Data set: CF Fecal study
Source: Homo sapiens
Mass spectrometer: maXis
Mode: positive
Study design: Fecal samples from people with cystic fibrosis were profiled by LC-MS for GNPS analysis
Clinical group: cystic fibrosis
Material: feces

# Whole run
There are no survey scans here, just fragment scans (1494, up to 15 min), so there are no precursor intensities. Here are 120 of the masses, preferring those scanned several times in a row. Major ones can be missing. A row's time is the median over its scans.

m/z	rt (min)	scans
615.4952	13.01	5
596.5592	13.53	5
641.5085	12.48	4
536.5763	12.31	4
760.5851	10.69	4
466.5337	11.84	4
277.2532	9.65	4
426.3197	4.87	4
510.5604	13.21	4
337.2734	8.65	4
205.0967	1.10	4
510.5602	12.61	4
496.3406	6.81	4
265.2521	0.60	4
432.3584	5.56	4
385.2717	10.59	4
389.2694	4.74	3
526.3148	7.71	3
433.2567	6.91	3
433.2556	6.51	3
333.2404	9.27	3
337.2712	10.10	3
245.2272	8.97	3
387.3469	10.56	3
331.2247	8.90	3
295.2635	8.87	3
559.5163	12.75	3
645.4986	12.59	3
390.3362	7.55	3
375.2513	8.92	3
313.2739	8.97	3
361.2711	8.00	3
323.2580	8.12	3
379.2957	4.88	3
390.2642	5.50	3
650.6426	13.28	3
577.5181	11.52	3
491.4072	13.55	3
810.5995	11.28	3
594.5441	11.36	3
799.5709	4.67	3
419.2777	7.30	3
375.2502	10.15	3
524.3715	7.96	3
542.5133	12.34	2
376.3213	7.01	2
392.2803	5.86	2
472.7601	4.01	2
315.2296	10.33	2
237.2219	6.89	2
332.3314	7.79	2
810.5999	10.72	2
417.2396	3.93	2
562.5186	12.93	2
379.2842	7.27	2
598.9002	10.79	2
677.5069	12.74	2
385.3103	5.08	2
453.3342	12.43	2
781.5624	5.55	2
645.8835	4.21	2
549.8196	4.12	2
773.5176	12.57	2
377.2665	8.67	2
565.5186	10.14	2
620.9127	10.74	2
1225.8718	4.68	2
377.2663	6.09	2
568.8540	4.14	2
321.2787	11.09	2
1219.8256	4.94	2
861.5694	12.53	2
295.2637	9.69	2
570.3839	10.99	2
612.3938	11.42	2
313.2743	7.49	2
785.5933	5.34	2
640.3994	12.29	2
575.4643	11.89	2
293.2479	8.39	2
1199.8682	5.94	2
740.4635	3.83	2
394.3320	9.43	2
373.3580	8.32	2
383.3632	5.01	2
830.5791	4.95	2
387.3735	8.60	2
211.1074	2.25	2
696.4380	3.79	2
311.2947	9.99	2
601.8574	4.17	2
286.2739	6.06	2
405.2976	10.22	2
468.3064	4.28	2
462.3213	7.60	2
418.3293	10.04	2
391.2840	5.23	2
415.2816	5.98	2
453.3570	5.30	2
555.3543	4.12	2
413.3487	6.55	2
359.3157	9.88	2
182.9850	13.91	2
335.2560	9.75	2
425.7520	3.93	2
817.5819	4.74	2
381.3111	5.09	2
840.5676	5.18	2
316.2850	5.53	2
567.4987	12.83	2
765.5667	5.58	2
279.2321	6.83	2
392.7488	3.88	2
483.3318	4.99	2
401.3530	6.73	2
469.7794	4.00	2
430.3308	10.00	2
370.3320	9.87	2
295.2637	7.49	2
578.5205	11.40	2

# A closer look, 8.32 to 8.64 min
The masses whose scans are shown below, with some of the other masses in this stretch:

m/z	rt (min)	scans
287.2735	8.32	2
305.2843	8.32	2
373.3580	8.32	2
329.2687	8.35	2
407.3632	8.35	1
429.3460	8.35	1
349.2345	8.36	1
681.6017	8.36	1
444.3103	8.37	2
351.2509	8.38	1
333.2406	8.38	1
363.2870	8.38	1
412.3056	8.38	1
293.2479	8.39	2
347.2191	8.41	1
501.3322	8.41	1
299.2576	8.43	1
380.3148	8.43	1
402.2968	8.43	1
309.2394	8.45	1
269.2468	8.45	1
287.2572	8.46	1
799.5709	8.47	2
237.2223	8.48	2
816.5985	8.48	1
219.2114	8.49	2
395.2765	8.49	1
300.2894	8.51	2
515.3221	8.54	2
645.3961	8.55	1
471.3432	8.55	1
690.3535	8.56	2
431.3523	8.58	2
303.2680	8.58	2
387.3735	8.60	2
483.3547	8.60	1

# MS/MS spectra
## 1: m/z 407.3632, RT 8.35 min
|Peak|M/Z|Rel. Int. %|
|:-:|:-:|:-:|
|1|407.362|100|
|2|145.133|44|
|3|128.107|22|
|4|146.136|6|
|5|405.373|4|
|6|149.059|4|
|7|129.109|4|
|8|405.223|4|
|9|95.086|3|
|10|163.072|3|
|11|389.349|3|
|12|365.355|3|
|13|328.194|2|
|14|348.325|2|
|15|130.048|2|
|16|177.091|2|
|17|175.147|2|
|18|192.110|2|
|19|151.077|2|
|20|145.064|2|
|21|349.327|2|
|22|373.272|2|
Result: Likely formula C25H46N2O2 ([M+H]+, ion C25H47N2O2+). This scan alone may not settle the call. Confidence 0.79.

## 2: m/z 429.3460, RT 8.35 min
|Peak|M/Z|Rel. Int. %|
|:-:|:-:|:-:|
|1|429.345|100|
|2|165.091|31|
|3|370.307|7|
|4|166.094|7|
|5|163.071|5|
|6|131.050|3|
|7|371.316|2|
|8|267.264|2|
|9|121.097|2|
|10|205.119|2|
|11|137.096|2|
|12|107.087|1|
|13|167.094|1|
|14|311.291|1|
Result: Appears at about the same time as scan 1, and together they fit one molecule, C25H46N2O2, as [M+H]+ there and [M+Na]+ here. So this ion is probably C25H46N2NaO2+.

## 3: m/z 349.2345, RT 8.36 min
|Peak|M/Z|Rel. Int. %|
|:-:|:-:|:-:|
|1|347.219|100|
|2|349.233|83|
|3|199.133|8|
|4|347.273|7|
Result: Tentative composition C19H34NaO4+.

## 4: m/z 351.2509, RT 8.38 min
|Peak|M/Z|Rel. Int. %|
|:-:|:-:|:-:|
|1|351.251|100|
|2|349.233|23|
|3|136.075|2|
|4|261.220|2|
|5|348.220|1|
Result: The ion is C19H36NaO4+. Another ion of the same compound would help confirm this.

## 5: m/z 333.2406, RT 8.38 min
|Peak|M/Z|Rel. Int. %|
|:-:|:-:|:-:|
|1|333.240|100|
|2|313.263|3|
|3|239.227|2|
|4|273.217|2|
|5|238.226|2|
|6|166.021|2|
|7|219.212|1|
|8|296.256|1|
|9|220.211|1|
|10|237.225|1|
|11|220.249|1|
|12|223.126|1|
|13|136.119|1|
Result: Tentative composition C19H34NaO3+. Another ion of the same compound would help confirm this.

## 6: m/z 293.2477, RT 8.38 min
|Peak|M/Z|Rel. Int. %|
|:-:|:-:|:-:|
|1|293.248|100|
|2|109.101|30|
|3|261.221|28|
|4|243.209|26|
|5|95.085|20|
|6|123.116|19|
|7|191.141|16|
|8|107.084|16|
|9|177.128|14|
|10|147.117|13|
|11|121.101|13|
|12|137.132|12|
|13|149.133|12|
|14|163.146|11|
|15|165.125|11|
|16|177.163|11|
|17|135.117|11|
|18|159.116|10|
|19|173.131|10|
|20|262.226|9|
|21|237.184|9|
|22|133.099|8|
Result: Tentatively the lipid FA 18:3 methyl ester (C19H32O2, [M+H]+). Confidence 0.66.

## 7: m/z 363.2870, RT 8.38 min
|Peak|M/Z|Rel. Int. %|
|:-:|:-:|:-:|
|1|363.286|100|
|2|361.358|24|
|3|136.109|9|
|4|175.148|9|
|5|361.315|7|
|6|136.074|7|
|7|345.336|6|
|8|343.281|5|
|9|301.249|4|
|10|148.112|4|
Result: Mass differences fit HF to 343.281. Small ions: 148.112 C10H14N+.

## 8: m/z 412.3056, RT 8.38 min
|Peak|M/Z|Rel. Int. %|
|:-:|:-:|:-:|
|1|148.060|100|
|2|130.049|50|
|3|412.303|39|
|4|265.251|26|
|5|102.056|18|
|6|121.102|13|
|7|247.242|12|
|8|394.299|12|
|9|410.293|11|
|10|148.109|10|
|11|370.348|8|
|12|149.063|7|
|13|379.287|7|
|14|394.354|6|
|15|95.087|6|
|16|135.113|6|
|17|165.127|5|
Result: Tentatively the lipid FA 18:1 amide of glutamic acid (C23H41NO5, [M+H]+). Confidence 0.52.

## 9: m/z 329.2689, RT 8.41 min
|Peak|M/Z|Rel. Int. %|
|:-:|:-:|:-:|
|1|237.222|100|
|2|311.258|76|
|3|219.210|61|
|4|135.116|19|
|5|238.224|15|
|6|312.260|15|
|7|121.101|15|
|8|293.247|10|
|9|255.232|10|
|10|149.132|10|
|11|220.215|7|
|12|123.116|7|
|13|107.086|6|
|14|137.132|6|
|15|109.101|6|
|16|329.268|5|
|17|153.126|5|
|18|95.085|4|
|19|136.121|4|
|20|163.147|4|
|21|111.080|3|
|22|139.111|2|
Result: Probably MG 16:1, C19H36O4, as [M+H]+. Confidence 0.77.

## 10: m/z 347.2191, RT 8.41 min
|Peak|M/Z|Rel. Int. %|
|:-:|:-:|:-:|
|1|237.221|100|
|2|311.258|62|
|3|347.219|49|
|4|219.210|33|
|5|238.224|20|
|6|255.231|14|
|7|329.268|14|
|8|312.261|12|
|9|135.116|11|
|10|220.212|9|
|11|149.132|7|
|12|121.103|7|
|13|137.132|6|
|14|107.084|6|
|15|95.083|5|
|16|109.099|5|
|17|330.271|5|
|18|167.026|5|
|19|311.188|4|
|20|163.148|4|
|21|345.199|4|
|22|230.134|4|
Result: Tentative composition C19H32NaO4+. Confidence 0.53.
Candidates for C19H32O4 [M+Na]+, with the chance of each: 34% Lichesterinic acid, CCCCCCCCCCCCCC1OC(=O)C(C)=C1C(=O)O; 66% other

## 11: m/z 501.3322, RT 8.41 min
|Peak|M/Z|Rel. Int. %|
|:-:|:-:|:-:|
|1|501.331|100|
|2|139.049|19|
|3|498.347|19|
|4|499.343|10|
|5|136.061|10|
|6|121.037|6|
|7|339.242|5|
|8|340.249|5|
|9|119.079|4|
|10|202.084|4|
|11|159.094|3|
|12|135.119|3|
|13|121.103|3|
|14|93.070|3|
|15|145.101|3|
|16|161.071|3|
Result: Small ions: 145.101 C11H13+, 139.049 C6H7N2O2+, 93.070 C7H9+.

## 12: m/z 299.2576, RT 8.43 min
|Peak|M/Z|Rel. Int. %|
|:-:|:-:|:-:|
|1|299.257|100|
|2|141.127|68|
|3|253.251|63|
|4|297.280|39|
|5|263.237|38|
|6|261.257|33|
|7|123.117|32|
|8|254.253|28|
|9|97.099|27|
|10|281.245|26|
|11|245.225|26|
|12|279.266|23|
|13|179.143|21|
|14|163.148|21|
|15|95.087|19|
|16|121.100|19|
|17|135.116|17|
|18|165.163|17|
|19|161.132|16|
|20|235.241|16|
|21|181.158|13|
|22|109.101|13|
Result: Likely formula C18H34O3 ([M+H]+, ion C18H35O3+).

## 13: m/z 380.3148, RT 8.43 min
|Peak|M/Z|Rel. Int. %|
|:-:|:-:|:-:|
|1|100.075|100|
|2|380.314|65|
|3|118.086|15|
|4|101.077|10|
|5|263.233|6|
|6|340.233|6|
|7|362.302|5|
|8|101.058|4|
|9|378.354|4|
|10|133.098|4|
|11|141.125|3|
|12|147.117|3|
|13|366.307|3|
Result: Tentatively the lipid FA 18:2 amide of valine (C23H41NO3, [M+H]+). Confidence 0.53.

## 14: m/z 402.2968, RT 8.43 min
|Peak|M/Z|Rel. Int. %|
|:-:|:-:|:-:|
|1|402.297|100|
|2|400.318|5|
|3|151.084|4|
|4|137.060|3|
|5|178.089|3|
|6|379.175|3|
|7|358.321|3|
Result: Elutes with scan 13, and the two masses fit one molecule, C23H41NO3, as [M+H]+ there and [M+Na]+ here. The ion is then C23H41NNaO3+.

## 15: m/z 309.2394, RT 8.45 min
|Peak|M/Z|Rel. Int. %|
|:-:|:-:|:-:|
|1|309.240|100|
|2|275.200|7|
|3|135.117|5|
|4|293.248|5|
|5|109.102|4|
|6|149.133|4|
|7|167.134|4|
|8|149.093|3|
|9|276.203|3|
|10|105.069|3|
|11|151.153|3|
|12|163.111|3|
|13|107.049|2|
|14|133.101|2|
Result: The ion is C17H34NaO3+. Another ion of the same compound would help confirm this.

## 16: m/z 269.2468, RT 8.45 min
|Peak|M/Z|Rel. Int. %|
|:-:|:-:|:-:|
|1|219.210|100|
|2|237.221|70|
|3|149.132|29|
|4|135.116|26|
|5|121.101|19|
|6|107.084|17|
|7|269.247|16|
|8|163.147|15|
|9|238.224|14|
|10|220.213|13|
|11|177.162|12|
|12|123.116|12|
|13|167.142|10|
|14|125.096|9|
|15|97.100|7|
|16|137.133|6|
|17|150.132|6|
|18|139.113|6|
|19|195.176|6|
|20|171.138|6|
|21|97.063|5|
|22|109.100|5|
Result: The ion is C17H33O2+. Confidence 1.00. Class: Fatty Acyls.

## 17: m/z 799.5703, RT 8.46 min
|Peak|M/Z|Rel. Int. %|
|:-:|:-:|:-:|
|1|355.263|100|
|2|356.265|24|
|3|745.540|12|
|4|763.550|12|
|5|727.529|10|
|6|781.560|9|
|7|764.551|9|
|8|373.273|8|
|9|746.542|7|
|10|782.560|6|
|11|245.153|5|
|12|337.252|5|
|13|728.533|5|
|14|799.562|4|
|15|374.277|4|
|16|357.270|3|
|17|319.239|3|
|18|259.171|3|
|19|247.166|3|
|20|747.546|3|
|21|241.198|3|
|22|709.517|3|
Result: Tentatively CC(CCC(=O)OC1CCC2(C)C(C1)CC(O)C1C2CC(O)C2(C)C(C(C)CCC(=O)O)CCC12)C1CCC2C3C(O)CC4CC(O)CCC4(C)C3CC(O)C12C or a related isomer (C48H78O9, [M+H]+). Confidence 0.52.
Candidates for C48H78O9 [M+H]+, with the chance of each: 35% CC(CCC(=O)OC1CCC2(C)C(C1)CC(O)C1C2CC(O)C2(C)C(C(C)CCC(=O)O)CCC12)C1CCC2C3C(O)CC4CC(O)CCC4(C)C3CC(O)C12C; 7% CC(CCC(=O)OC(=O)CCC(C)C1CCC2C3C(O)CC4CC(O)CCC4(C)C3CC(O)C12C)C1CCC2C3C(O)CC4CC(O)CCC4(C)C3CC(O)C12C; 58% other

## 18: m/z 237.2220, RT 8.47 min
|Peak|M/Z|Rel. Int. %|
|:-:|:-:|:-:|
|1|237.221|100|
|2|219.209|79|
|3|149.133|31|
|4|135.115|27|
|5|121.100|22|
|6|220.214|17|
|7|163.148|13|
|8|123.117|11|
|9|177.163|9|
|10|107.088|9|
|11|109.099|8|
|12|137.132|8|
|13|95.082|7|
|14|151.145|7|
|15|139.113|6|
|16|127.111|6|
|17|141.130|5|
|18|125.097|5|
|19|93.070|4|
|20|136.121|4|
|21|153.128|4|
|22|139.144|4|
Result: The ion is C16H29O+. Confidence 1.00.

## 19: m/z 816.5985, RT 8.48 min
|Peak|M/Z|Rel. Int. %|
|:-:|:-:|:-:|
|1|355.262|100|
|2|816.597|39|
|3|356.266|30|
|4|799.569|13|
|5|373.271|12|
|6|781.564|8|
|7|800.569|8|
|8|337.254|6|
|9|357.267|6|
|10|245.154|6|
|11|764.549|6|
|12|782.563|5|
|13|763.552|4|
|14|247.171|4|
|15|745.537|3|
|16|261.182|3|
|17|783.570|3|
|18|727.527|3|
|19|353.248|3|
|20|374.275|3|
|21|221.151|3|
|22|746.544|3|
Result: Comes out with scan 17, and the two masses fit one molecule, C48H78O9, as [M+H]+ there and [M+NH4]+ here. That would make the ion C48H82NO9+.
Candidates for C48H78O9 [M+NH4]+, with the chance of each: 37% CC(CCC(=O)OC1CCC2(C)C(C1)CC(O)C1C2CC(O)C2(C)C(C(C)CCC(=O)O)CCC12)C1CCC2C3C(O)CC4CC(O)CCC4(C)C3CC(O)C12C; 9% CC(CCC(=O)OC(=O)CCC(C)C1CCC2C3C(O)CC4CC(O)CCC4(C)C3CC(O)C12C)C1CCC2C3C(O)CC4CC(O)CCC4(C)C3CC(O)C12C; 6% CC(CCC(=O)O)C1CCC2C3C(O)CC4CCCC(C5CC(O)CC6CC(O)C7C8CCC(C(C)CCC(=O)O)C8(C)C(O)CC7C65C)C4(C)C3CC(O)C12C; 48% other

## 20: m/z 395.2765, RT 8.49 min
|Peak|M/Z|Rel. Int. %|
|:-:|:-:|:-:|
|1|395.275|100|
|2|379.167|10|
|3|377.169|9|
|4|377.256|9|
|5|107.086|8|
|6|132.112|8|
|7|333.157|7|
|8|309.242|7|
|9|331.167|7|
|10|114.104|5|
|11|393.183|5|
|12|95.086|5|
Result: Tentative composition C21H40NaO5+. This scan alone may not settle the call.

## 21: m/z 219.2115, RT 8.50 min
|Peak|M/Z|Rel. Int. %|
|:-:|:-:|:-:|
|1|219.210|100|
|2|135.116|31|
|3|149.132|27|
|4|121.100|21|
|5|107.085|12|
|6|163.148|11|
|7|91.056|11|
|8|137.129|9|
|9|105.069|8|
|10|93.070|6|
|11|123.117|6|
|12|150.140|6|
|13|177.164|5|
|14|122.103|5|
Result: The ion is C16H27+. May be an in-source fragment. Confidence 1.00.

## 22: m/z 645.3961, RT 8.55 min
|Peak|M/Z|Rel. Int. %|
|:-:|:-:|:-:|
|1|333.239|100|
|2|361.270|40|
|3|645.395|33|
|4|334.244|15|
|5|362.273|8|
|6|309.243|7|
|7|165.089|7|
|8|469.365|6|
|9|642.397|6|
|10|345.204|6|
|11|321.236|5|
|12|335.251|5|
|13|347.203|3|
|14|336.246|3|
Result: Likely formula C35H58O9 ([M+Na]+, ion C35H58NaO9+). Confidence 0.84. Class: Prenol lipids. Another ion of the same compound would help confirm this.

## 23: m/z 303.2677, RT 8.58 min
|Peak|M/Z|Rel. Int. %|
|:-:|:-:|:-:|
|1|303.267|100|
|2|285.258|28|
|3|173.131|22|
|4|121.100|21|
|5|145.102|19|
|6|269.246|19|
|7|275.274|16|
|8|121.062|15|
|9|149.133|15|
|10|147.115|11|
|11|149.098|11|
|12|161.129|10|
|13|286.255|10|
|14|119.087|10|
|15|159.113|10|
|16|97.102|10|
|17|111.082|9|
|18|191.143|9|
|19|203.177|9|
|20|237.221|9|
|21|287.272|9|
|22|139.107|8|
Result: The ion is C21H35O+. Confidence 0.97.
Candidates for C21H34O [M+H]+, with the chance of each: 19% CCC1CCC2C3CCC4CCCC(=O)C4(C)C3CCC12C; 10% CC1CC2CCC3C4CCC(=O)C4(C)CCC3C2(C)CC1C; 8% CC1CCC2(C)C(C1)CC(C)C1C3CCC(=O)C3(C)CCC12; 63% other

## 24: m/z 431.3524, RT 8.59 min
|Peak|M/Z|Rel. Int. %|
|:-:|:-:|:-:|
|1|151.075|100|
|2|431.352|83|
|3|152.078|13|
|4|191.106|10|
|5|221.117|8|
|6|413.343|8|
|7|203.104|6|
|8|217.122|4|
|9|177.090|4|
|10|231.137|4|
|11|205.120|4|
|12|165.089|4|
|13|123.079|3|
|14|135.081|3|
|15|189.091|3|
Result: The ion is C28H47O3+. Confidence 1.00. Class: Prenol lipids.

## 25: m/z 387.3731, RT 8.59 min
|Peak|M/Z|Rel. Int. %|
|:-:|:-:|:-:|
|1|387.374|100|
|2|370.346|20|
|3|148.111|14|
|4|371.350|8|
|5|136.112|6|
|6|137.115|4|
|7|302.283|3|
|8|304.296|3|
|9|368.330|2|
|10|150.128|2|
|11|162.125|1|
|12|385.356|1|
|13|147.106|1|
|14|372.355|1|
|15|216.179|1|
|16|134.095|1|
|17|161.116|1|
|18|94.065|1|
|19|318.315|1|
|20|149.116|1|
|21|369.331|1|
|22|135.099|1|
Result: The ion is C26H47N2+. Confidence 0.92.

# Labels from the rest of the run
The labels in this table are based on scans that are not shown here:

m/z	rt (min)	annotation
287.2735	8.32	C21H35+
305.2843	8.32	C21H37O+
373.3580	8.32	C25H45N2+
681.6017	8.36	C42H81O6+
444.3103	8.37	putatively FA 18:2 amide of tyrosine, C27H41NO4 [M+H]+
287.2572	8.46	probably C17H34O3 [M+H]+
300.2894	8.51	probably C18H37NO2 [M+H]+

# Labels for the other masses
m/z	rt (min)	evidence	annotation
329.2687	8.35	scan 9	likely MG 16:1, C19H36O4 [M+H]+
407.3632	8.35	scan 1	probably C25H46N2O2 [M+H]+
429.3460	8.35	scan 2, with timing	probably [M+Na]+ of the molecule that gives 407.3632 (C25H46N2O2)
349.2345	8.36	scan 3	tentatively C19H34NaO4+
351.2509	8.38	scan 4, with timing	probably [M+Na]+ of the molecule that gives 329.2687 (likely MG 16:1)
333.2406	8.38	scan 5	tentatively C19H34NaO3+
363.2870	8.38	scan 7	unlabelled
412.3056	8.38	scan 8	tentatively FA 18:1 amide of glutamic acid, C23H41NO5 [M+H]+
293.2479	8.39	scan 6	tentatively FA 18:3 methyl ester, C19H32O2 [M+H]+
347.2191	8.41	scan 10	tentatively C19H32NaO4+
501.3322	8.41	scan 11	unlabelled
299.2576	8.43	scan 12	probably C18H34O3 [M+H]+
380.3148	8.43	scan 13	tentatively FA 18:2 amide of valine, C23H41NO3 [M+H]+
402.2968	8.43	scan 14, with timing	probably [M+Na]+ of the molecule that gives 380.3148 (tentatively FA 18:2 amide of valine)
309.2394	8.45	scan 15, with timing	probably [M+Na]+ of the molecule that gives 287.2572 (C17H34O3)
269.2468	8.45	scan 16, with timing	probably [M+H-H2O]+ of the molecule that gives 287.2572 (C17H34O3)
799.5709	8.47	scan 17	tentatively CC(CCC(=O)OC1CCC2(C)C(C1)CC(O)C1C2CC(O)C2(C)C(C(C)CCC(=O)O)CCC12)C1CCC2C3C(O)CC4CC(O)CCC4(C)C3CC(O)C12C or an isomer, C48H78O9 [M+H]+
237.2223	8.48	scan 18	C16H29O+
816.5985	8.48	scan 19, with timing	probably [M+NH4]+ of the molecule that gives 799.5709 (C48H78O9)
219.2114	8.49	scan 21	C16H27+
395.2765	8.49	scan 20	tentatively C21H40NaO5+
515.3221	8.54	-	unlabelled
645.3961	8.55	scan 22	probably C35H58O9 [M+Na]+
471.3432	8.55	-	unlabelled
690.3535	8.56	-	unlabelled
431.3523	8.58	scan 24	C28H47O3+
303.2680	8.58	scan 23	C21H35O+
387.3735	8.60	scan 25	C26H47N2+
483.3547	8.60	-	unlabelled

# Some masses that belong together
- At 8.35 min, 2 masses probably come from one molecule, likely MG 16:1 (C19H36O4): 329.2687 [M+H]+ and 351.2509 [M+Na]+.
- At 8.35 min, 2 masses probably come from one molecule, C25H46N2O2: 407.3632 [M+H]+ and 429.3460 [M+Na]+.
- At 8.43 min, 2 masses probably come from one molecule, tentatively FA 18:2 amide of valine (C23H41NO3): 380.3148 [M+H]+ and 402.2968 [M+Na]+.
- At 8.46 min, 3 masses probably come from one molecule, C17H34O3: 287.2572 [M+H]+, 309.2394 [M+Na]+ and 269.2468 [M+H-H2O]+.
- At 8.47 min, 2 masses probably come from one molecule, tentatively CC(CCC(=O)OC1CCC2(C)C(C1)CC(O)C1C2CC(O)C2(C)C(C(C)CCC(=O)O)CCC12)C1CCC2C3C(O)CC4CC(O)CCC4(C)C3CC(O)C12C or an isomer (C48H78O9): 799.5709 [M+H]+ and 816.5985 [M+NH4]+.